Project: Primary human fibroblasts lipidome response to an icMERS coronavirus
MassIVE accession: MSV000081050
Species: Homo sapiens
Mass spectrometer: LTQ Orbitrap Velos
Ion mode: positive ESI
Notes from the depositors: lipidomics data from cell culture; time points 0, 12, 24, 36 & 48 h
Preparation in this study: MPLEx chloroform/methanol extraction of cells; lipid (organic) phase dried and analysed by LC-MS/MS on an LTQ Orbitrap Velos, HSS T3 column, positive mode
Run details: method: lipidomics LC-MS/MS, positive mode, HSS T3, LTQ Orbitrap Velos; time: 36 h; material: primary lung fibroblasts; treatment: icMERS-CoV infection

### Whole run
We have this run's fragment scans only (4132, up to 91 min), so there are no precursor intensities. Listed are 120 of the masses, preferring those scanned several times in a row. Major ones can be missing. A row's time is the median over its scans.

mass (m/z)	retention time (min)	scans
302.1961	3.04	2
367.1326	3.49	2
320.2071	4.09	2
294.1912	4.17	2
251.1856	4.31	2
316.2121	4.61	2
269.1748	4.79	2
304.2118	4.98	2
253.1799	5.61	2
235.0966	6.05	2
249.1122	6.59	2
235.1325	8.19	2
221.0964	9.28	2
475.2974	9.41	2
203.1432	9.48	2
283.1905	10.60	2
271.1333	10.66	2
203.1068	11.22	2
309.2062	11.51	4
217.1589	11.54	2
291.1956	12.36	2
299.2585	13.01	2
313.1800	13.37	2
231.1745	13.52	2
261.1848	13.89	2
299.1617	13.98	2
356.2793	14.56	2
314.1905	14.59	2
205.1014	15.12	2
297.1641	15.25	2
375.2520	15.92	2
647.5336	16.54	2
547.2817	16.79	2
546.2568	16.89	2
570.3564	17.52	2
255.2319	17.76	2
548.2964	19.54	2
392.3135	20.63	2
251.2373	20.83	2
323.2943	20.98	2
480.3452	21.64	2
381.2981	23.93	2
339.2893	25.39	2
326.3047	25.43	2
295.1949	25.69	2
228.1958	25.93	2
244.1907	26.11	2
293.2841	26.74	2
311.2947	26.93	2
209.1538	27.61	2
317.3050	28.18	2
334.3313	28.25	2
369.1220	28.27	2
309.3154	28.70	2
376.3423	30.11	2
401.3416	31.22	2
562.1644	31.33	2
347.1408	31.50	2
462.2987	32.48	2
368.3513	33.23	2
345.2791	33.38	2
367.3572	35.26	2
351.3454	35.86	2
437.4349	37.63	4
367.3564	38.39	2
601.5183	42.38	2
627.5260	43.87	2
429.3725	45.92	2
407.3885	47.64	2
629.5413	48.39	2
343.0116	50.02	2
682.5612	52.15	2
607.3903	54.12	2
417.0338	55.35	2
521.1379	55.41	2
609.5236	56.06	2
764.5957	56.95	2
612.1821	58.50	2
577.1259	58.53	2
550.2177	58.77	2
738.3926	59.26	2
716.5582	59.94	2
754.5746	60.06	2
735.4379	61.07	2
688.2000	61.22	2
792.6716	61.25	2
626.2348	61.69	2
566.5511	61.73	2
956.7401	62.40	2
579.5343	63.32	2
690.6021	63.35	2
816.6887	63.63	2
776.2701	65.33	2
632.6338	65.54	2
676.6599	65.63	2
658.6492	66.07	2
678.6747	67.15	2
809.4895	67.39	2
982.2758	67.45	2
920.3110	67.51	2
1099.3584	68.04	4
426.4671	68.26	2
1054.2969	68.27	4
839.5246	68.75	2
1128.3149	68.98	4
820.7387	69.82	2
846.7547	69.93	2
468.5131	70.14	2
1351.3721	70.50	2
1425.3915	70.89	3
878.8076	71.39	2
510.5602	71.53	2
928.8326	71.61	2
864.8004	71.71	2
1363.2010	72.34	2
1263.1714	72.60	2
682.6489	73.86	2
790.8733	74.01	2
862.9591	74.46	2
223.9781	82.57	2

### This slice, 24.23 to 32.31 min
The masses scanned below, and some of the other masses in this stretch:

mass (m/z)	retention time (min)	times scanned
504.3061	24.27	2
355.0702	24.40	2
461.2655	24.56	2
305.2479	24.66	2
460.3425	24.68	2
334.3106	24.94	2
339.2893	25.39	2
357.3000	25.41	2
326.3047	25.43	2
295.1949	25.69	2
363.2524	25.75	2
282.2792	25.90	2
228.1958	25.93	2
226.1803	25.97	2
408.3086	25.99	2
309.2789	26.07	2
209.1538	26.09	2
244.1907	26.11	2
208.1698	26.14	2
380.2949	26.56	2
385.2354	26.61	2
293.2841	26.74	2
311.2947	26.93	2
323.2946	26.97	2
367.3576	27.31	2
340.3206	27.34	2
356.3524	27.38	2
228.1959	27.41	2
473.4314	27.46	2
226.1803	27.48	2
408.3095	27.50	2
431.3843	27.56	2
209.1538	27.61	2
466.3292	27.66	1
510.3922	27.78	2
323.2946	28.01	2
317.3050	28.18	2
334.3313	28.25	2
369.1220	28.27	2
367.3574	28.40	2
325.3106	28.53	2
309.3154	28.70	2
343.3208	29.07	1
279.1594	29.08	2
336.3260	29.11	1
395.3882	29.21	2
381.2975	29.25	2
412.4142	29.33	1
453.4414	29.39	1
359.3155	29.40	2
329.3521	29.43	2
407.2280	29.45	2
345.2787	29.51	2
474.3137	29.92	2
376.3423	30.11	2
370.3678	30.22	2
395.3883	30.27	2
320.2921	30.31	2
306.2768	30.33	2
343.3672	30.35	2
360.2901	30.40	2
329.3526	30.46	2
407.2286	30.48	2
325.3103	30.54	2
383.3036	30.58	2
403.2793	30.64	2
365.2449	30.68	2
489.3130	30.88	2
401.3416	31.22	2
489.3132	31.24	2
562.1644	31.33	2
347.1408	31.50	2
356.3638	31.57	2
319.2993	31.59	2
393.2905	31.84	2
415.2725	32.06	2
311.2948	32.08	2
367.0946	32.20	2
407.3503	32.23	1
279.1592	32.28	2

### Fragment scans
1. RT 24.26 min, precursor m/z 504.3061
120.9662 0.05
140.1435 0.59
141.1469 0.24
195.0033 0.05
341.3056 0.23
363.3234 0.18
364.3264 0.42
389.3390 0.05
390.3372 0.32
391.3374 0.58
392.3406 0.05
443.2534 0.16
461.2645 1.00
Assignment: Probably LPE 18:0, C23H48NO7P, as [M+Na]+.
Fragment ions: m/z 461.2645 C21H43NaO7P+ (C2H5N lost) | m/z 443.2534 C21H41NaO6P+ (C2H7NO lost) | m/z 363.3234 C22H44NaO2+ | m/z 341.3056 C21H41O3+ | m/z 195.0033 C3H9NaO6P+ | m/z 140.1435 C9H18N+

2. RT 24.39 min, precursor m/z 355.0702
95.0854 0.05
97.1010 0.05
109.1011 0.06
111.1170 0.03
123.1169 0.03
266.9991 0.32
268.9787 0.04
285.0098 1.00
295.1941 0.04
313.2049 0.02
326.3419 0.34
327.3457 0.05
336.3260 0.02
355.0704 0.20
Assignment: Reads as siloxane background ion.

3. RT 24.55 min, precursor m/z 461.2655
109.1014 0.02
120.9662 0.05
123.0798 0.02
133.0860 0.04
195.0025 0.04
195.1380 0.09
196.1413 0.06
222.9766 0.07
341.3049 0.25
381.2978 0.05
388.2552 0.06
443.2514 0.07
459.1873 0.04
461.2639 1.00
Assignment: Ion formula probably C21H43NaO7P+.

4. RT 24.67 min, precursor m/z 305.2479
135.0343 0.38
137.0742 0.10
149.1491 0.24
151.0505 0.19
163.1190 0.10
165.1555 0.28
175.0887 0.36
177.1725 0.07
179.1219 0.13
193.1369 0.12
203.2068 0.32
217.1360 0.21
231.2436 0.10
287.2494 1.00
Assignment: Ion formula C20H33O2+; adduct and structure open. This scan alone may not settle the call. Some main peaks are unassigned, so the spectrum may be mixed.

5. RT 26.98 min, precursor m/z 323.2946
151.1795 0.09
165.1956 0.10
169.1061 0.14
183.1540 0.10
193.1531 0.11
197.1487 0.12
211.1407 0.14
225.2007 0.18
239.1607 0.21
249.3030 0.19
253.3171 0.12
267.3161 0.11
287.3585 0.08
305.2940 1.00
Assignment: Ion formula C21H39O2+; adduct and structure open. This scan alone may not settle the call. Some main peaks are unassigned, so the spectrum may be mixed.

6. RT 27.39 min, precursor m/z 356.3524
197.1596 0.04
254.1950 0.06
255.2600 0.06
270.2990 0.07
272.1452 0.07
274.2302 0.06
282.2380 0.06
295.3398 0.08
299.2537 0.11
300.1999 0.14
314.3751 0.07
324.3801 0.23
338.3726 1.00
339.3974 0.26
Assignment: Ion formula probably C22H46NO2+. Some main peaks are unassigned, so the spectrum may be mixed.

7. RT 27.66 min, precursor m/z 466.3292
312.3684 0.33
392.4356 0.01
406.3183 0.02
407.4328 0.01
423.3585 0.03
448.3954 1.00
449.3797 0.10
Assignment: Ion formula probably C23H49NO6P+. Some main peaks are unassigned, so the spectrum may be mixed.

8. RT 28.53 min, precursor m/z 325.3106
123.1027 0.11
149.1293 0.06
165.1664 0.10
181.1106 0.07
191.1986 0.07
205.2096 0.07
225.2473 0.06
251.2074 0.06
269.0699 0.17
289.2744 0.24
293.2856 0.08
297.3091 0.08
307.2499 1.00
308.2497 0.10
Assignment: Ion formula C21H41O2+; adduct and structure open. This scan alone may not settle the call. Some main peaks are unassigned, so the spectrum may be mixed.

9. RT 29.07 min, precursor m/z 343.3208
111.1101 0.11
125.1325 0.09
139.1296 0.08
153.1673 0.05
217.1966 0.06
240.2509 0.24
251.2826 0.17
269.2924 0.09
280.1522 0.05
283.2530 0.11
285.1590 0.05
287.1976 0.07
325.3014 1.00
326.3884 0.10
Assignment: Ion formula probably C21H43O3+. Some main peaks are unassigned, so the spectrum may be mixed.

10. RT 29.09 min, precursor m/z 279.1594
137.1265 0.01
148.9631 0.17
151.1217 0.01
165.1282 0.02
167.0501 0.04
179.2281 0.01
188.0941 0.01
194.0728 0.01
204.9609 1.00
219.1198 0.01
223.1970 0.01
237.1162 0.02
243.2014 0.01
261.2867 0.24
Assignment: Ion formula C16H23O4+; adduct and structure open. This scan alone may not settle the call. Some main peaks are unassigned, so the spectrum may be mixed.

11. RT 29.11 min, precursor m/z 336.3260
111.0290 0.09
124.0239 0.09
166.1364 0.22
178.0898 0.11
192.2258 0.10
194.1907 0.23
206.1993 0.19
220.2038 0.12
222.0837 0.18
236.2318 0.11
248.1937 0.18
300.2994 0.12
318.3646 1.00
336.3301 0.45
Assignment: Ion formula C22H42NO+; adduct and structure open. This scan alone may not settle the call. Some main peaks are unassigned, so the spectrum may be mixed.

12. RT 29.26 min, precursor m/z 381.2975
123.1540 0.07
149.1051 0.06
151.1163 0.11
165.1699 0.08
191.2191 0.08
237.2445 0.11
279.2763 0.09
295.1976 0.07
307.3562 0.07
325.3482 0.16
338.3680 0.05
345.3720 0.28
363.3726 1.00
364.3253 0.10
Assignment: Ion formula probably C21H42NaO4+. This scan alone may not settle the call. Some main peaks are unassigned, so the spectrum may be mixed.

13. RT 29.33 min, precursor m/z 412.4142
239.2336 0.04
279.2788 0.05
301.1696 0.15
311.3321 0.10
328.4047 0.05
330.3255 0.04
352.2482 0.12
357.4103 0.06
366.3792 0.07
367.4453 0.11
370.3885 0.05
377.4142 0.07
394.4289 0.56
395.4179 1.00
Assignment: Ion formula probably C26H54NO2+. This scan alone may not settle the call. Some main peaks are unassigned, so the spectrum may be mixed.

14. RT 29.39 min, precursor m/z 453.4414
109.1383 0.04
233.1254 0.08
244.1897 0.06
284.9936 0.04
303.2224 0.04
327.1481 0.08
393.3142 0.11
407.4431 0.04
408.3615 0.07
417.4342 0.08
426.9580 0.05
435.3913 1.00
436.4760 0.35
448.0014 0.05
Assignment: Ion formula C28H57N2O2+; adduct and structure open. This scan alone may not settle the call. Some main peaks are unassigned, so the spectrum may be mixed.

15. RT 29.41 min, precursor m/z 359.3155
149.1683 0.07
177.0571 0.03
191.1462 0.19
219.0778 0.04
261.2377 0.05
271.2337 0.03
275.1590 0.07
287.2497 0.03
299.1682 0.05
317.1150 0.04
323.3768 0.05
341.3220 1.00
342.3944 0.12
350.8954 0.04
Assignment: Ion formula probably C21H43O4+. Another ion of the same compound would help confirm this.

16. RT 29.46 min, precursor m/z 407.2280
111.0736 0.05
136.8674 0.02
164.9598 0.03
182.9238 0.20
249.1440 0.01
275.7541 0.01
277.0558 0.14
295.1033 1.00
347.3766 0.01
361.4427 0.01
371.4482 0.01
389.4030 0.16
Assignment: Likely formula C20H38O4S2 ([M+H]+, ion C20H39O4S2+). This scan alone may not settle the call.
Structure candidates for C20H38O4S2 [M+H]+, most likely first: CCCCC(CC)COC(=O)CSSCC(=O)OCC(CC)CCCC: 21% | CC(C)CCCCCOC(=O)CSSCC(=O)OCCCCCC(C)C: 10% | octyl 2-[(2-octoxy-2-oxoethyl)disulfanyl]acetate, CCCCCCCCOC(=O)CSSCC(=O)OCCCCCCCC: 5% | other: 64%
Fragment ions: m/z 295.1033 C12H23O4S2+

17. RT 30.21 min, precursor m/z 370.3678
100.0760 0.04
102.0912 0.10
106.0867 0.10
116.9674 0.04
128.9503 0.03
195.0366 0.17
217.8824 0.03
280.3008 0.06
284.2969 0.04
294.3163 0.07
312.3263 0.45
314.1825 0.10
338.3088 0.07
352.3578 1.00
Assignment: Likely formula C23H47NO2 ([M+H]+, ion C23H48NO2+).
Fragment ions: m/z 352.3578 C23H46NO+ (H2O lost) | m/z 312.3263 C20H42NO+ (C3H6O lost) | m/z 294.3163 C20H40N+ (C3H8O2 lost) | m/z 280.3008 C19H38N+ (C4H10O2 lost) | m/z 106.0867 C4H12NO2+ | m/z 102.0912 C5H12NO+

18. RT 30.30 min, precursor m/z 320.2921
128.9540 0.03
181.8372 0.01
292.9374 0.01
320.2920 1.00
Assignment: Ion formula probably C19H39NNaO+. Another ion of the same compound would help confirm this.

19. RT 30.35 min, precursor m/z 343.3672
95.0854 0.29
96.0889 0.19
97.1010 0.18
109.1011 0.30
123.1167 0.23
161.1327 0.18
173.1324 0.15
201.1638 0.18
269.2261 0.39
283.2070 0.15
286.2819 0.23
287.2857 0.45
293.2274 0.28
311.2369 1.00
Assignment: Fragments with one fitting formula: 123.1167 C9H15+, 109.1011 C8H13+, 97.1010 C7H13+, 95.0854 C7H11+.

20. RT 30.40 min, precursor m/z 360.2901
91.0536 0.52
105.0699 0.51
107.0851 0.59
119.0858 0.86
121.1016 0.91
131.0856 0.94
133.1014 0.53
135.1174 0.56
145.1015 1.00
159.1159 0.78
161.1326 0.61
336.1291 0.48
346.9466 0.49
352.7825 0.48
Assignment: Ion formula probably C23H38NO2+.
Fragment ions: m/z 161.1326 C12H17+ | m/z 159.1159 C12H15+ | m/z 145.1015 C11H13+ | m/z 135.1174 C10H15+ | m/z 133.1014 C10H13+ | m/z 131.0856 C10H11+ | m/z 121.1016 C9H13+ | m/z 119.0858 C9H11+ | m/z 107.0851 C8H11+ | m/z 105.0699 C8H9+ | m/z 91.0536 C7H7+

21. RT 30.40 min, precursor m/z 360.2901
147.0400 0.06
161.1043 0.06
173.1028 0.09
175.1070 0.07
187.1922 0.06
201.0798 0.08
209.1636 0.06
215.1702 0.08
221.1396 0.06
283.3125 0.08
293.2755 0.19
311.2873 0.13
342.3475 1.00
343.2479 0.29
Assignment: Ion formula probably C23H38NO2+. This scan alone may not settle the call. Some main peaks are unassigned, so the spectrum may be mixed.

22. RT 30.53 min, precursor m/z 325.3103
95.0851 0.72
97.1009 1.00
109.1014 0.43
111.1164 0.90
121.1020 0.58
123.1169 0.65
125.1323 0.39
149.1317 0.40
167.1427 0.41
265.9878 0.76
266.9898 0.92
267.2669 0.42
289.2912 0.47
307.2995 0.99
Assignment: Likely formula C21H40O2 ([M+H]+, ion C21H41O2+).
Fragment ions: m/z 307.2995 C21H39O+ (H2O lost) | m/z 167.1427 C11H19O+ | m/z 149.1317 C11H17+ | m/z 125.1323 C9H17+ | m/z 123.1169 C9H15+ | m/z 121.1020 C9H13+ | m/z 111.1164 C8H15+ | m/z 109.1014 C8H13+ | m/z 97.1009 C7H13+ | m/z 95.0851 C7H11+

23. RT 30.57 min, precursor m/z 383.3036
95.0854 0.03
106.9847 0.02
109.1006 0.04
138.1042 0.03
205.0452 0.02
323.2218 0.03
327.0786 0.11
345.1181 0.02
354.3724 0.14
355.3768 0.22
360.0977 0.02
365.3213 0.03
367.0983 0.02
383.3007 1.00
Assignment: Fragments with one fitting formula: 109.1006 C8H13+, 95.0854 C7H11+.

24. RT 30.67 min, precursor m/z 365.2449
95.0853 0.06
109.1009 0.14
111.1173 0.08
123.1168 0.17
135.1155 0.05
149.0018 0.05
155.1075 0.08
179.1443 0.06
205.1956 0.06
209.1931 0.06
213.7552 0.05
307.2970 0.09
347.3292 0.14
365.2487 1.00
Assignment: Fragments with one fitting formula: 123.1168 C9H15+, 111.1173 C8H15+, 109.1009 C8H13+, 95.0853 C7H11+.

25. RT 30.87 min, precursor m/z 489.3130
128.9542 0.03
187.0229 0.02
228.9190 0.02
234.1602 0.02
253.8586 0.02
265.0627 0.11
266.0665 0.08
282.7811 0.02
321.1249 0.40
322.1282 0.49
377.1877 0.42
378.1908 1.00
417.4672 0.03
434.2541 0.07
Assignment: Ion formula C29H46O4P+; adduct and structure open. This scan alone may not settle the call. Some main peaks are unassigned, so the spectrum may be mixed.

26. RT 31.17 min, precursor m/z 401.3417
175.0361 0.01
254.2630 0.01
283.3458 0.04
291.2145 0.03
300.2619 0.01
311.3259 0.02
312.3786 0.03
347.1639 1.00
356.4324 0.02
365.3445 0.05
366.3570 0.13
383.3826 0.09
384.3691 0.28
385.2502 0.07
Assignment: Ion formula probably C27H45O2+. This scan alone may not settle the call. Some main peaks are unassigned, so the spectrum may be mixed.

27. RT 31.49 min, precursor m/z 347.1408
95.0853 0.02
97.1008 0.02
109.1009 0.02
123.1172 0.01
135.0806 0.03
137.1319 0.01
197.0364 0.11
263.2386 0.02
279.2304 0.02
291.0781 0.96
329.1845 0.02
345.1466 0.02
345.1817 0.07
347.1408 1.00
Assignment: Precursor loses C4H8 to 291.0781. Tentative formulas, best first: C19H24O4P+ 0.67; C20H24ClO3+ 0.08. Top candidate: [M+H]+ of C19H23O4P. Under C19H24O4P+: peaks explained: 291.0781 C15H16O4P+, 197.0364 C9H10O3P+.

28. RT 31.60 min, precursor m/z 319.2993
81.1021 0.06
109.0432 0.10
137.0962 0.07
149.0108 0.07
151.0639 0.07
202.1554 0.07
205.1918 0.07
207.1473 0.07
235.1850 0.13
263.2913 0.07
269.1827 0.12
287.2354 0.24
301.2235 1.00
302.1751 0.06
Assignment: Ion formula C22H39O+; adduct and structure open. This scan alone may not settle the call. Some main peaks are unassigned, so the spectrum may be mixed.

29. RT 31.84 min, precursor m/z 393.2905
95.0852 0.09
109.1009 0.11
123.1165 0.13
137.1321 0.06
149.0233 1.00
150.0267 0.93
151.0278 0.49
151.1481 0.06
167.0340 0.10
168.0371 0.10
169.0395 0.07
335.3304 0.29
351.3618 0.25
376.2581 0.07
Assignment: Fragments with one fitting formula: 151.1481 C11H19+, 137.1321 C10H17+, 123.1165 C9H15+, 109.1009 C8H13+, 95.0852 C7H11+.

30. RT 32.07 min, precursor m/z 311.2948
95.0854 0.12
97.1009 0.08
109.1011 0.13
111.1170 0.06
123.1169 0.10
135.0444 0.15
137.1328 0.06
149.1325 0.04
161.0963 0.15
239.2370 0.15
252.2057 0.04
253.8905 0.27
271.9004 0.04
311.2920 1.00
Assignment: Fragments with one fitting formula: 137.1328 C10H17+, 123.1169 C9H15+, 111.1170 C8H15+, 109.1011 C8H13+, 97.1009 C7H13+, 95.0854 C7H11+.

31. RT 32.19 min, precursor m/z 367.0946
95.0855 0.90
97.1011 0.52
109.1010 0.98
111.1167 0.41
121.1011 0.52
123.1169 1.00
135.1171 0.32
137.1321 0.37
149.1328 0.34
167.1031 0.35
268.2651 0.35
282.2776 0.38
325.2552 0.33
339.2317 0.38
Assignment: Fragments with one fitting formula: 149.1328 C11H17+, 137.1321 C10H17+, 135.1171 C10H15+, 123.1169 C9H15+, 121.1011 C9H13+, 111.1167 C8H15+, 109.1010 C8H13+, 97.1011 C7H13+, 95.0855 C7H11+.

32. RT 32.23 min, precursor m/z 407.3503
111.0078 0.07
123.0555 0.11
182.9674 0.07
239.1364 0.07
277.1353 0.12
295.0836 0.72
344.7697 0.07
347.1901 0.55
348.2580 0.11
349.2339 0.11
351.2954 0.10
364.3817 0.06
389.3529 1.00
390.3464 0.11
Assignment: Fragments with one fitting formula: 123.0555 C6H7N2O+, 111.0078 C5H3O3+.

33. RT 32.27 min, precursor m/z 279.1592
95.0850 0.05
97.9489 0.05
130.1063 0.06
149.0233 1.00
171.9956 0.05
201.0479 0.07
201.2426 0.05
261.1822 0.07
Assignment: Likely formula C16H22O4 ([M+H]+, ion C16H23O4+). This scan alone may not settle the call.
Fragment ions: m/z 149.0233 C8H5O3+ | m/z 95.0850 C7H11+

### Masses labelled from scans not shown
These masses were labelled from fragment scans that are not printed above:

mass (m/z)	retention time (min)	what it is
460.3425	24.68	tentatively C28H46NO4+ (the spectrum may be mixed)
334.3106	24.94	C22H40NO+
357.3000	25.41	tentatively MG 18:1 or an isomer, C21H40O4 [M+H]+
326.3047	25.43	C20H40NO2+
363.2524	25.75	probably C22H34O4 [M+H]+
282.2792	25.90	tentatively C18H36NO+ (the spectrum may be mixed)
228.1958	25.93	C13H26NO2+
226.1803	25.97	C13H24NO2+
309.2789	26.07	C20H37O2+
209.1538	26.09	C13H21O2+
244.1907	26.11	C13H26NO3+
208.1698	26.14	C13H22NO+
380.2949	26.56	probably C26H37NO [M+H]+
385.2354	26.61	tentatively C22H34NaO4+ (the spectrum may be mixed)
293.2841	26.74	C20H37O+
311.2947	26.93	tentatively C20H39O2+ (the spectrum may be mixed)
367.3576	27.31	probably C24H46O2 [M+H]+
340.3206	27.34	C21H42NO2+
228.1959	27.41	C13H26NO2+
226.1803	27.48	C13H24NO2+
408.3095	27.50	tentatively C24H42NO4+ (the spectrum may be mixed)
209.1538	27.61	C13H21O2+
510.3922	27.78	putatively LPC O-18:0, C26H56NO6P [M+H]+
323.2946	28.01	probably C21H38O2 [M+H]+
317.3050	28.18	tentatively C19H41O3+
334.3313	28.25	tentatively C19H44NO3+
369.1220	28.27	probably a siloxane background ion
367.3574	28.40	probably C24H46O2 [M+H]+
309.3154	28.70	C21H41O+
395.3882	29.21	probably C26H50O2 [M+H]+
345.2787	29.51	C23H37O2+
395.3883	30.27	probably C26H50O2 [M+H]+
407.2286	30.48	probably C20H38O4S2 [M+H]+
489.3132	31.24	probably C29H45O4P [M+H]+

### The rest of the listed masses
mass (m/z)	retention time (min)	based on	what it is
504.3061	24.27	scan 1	likely LPE 18:0, C23H48NO7P [M+Na]+
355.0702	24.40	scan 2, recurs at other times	probably a siloxane background ion (perhaps background, or a peak's tail)
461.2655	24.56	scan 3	tentatively C21H43NaO7P+
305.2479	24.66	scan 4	probably C20H33O2+ (the spectrum may be mixed)
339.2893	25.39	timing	probably [M+H-H2O]+ of the molecule that gives 357.3000 (tentatively MG 18:1 or an isomer)
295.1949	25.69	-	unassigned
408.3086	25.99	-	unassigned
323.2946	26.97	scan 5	probably C21H39O2+ (the spectrum may be mixed)
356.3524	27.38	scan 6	tentatively C22H46NO2+ (the spectrum may be mixed)
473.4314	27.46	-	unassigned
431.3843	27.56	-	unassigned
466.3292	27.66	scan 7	tentatively C23H49NO6P+ (the spectrum may be mixed)
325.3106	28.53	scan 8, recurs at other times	probably C21H41O2+ (the spectrum may be mixed) (perhaps background, or a peak's tail)
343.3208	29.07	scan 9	tentatively C21H43O3+ (the spectrum may be mixed)
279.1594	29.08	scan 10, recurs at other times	probably C16H23O4+ (the spectrum may be mixed) (perhaps background, or a peak's tail)
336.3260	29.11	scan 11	probably C22H42NO+ (the spectrum may be mixed)
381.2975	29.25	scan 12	tentatively C21H42NaO4+ (the spectrum may be mixed)
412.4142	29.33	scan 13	tentatively C26H54NO2+ (the spectrum may be mixed)
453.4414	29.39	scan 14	probably C28H57N2O2+ (the spectrum may be mixed)
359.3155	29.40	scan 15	tentatively C21H43O4+
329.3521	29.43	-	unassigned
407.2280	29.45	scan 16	probably C20H38O4S2 [M+H]+
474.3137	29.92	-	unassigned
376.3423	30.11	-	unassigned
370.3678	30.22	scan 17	probably C23H47NO2 [M+H]+
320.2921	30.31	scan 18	tentatively C19H39NNaO+
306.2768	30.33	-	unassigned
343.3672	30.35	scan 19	unassigned
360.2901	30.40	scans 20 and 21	tentatively C23H38NO2+
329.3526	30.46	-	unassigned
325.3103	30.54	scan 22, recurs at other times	probably C21H40O2 [M+H]+ (perhaps background, or a peak's tail)
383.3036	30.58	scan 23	unassigned
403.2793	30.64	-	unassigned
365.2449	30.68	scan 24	unassigned
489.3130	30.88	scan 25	probably C29H46O4P+ (the spectrum may be mixed)
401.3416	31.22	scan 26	tentatively C27H45O2+ (the spectrum may be mixed)
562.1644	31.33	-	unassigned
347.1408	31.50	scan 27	unassigned
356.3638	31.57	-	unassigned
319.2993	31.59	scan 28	probably C22H39O+ (the spectrum may be mixed)
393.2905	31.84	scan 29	unassigned
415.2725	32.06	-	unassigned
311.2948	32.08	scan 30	unassigned
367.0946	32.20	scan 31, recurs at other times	unassigned (perhaps background, or a peak's tail)
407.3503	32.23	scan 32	unassigned
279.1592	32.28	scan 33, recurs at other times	probably C16H22O4 [M+H]+ (perhaps background, or a peak's tail)

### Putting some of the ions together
- At 25.41 min, 2 masses probably come from one molecule, tentatively MG 18:1 or an isomer (C21H40O4): 357.3000 [M+H]+ and 339.2893 [M+H-H2O]+.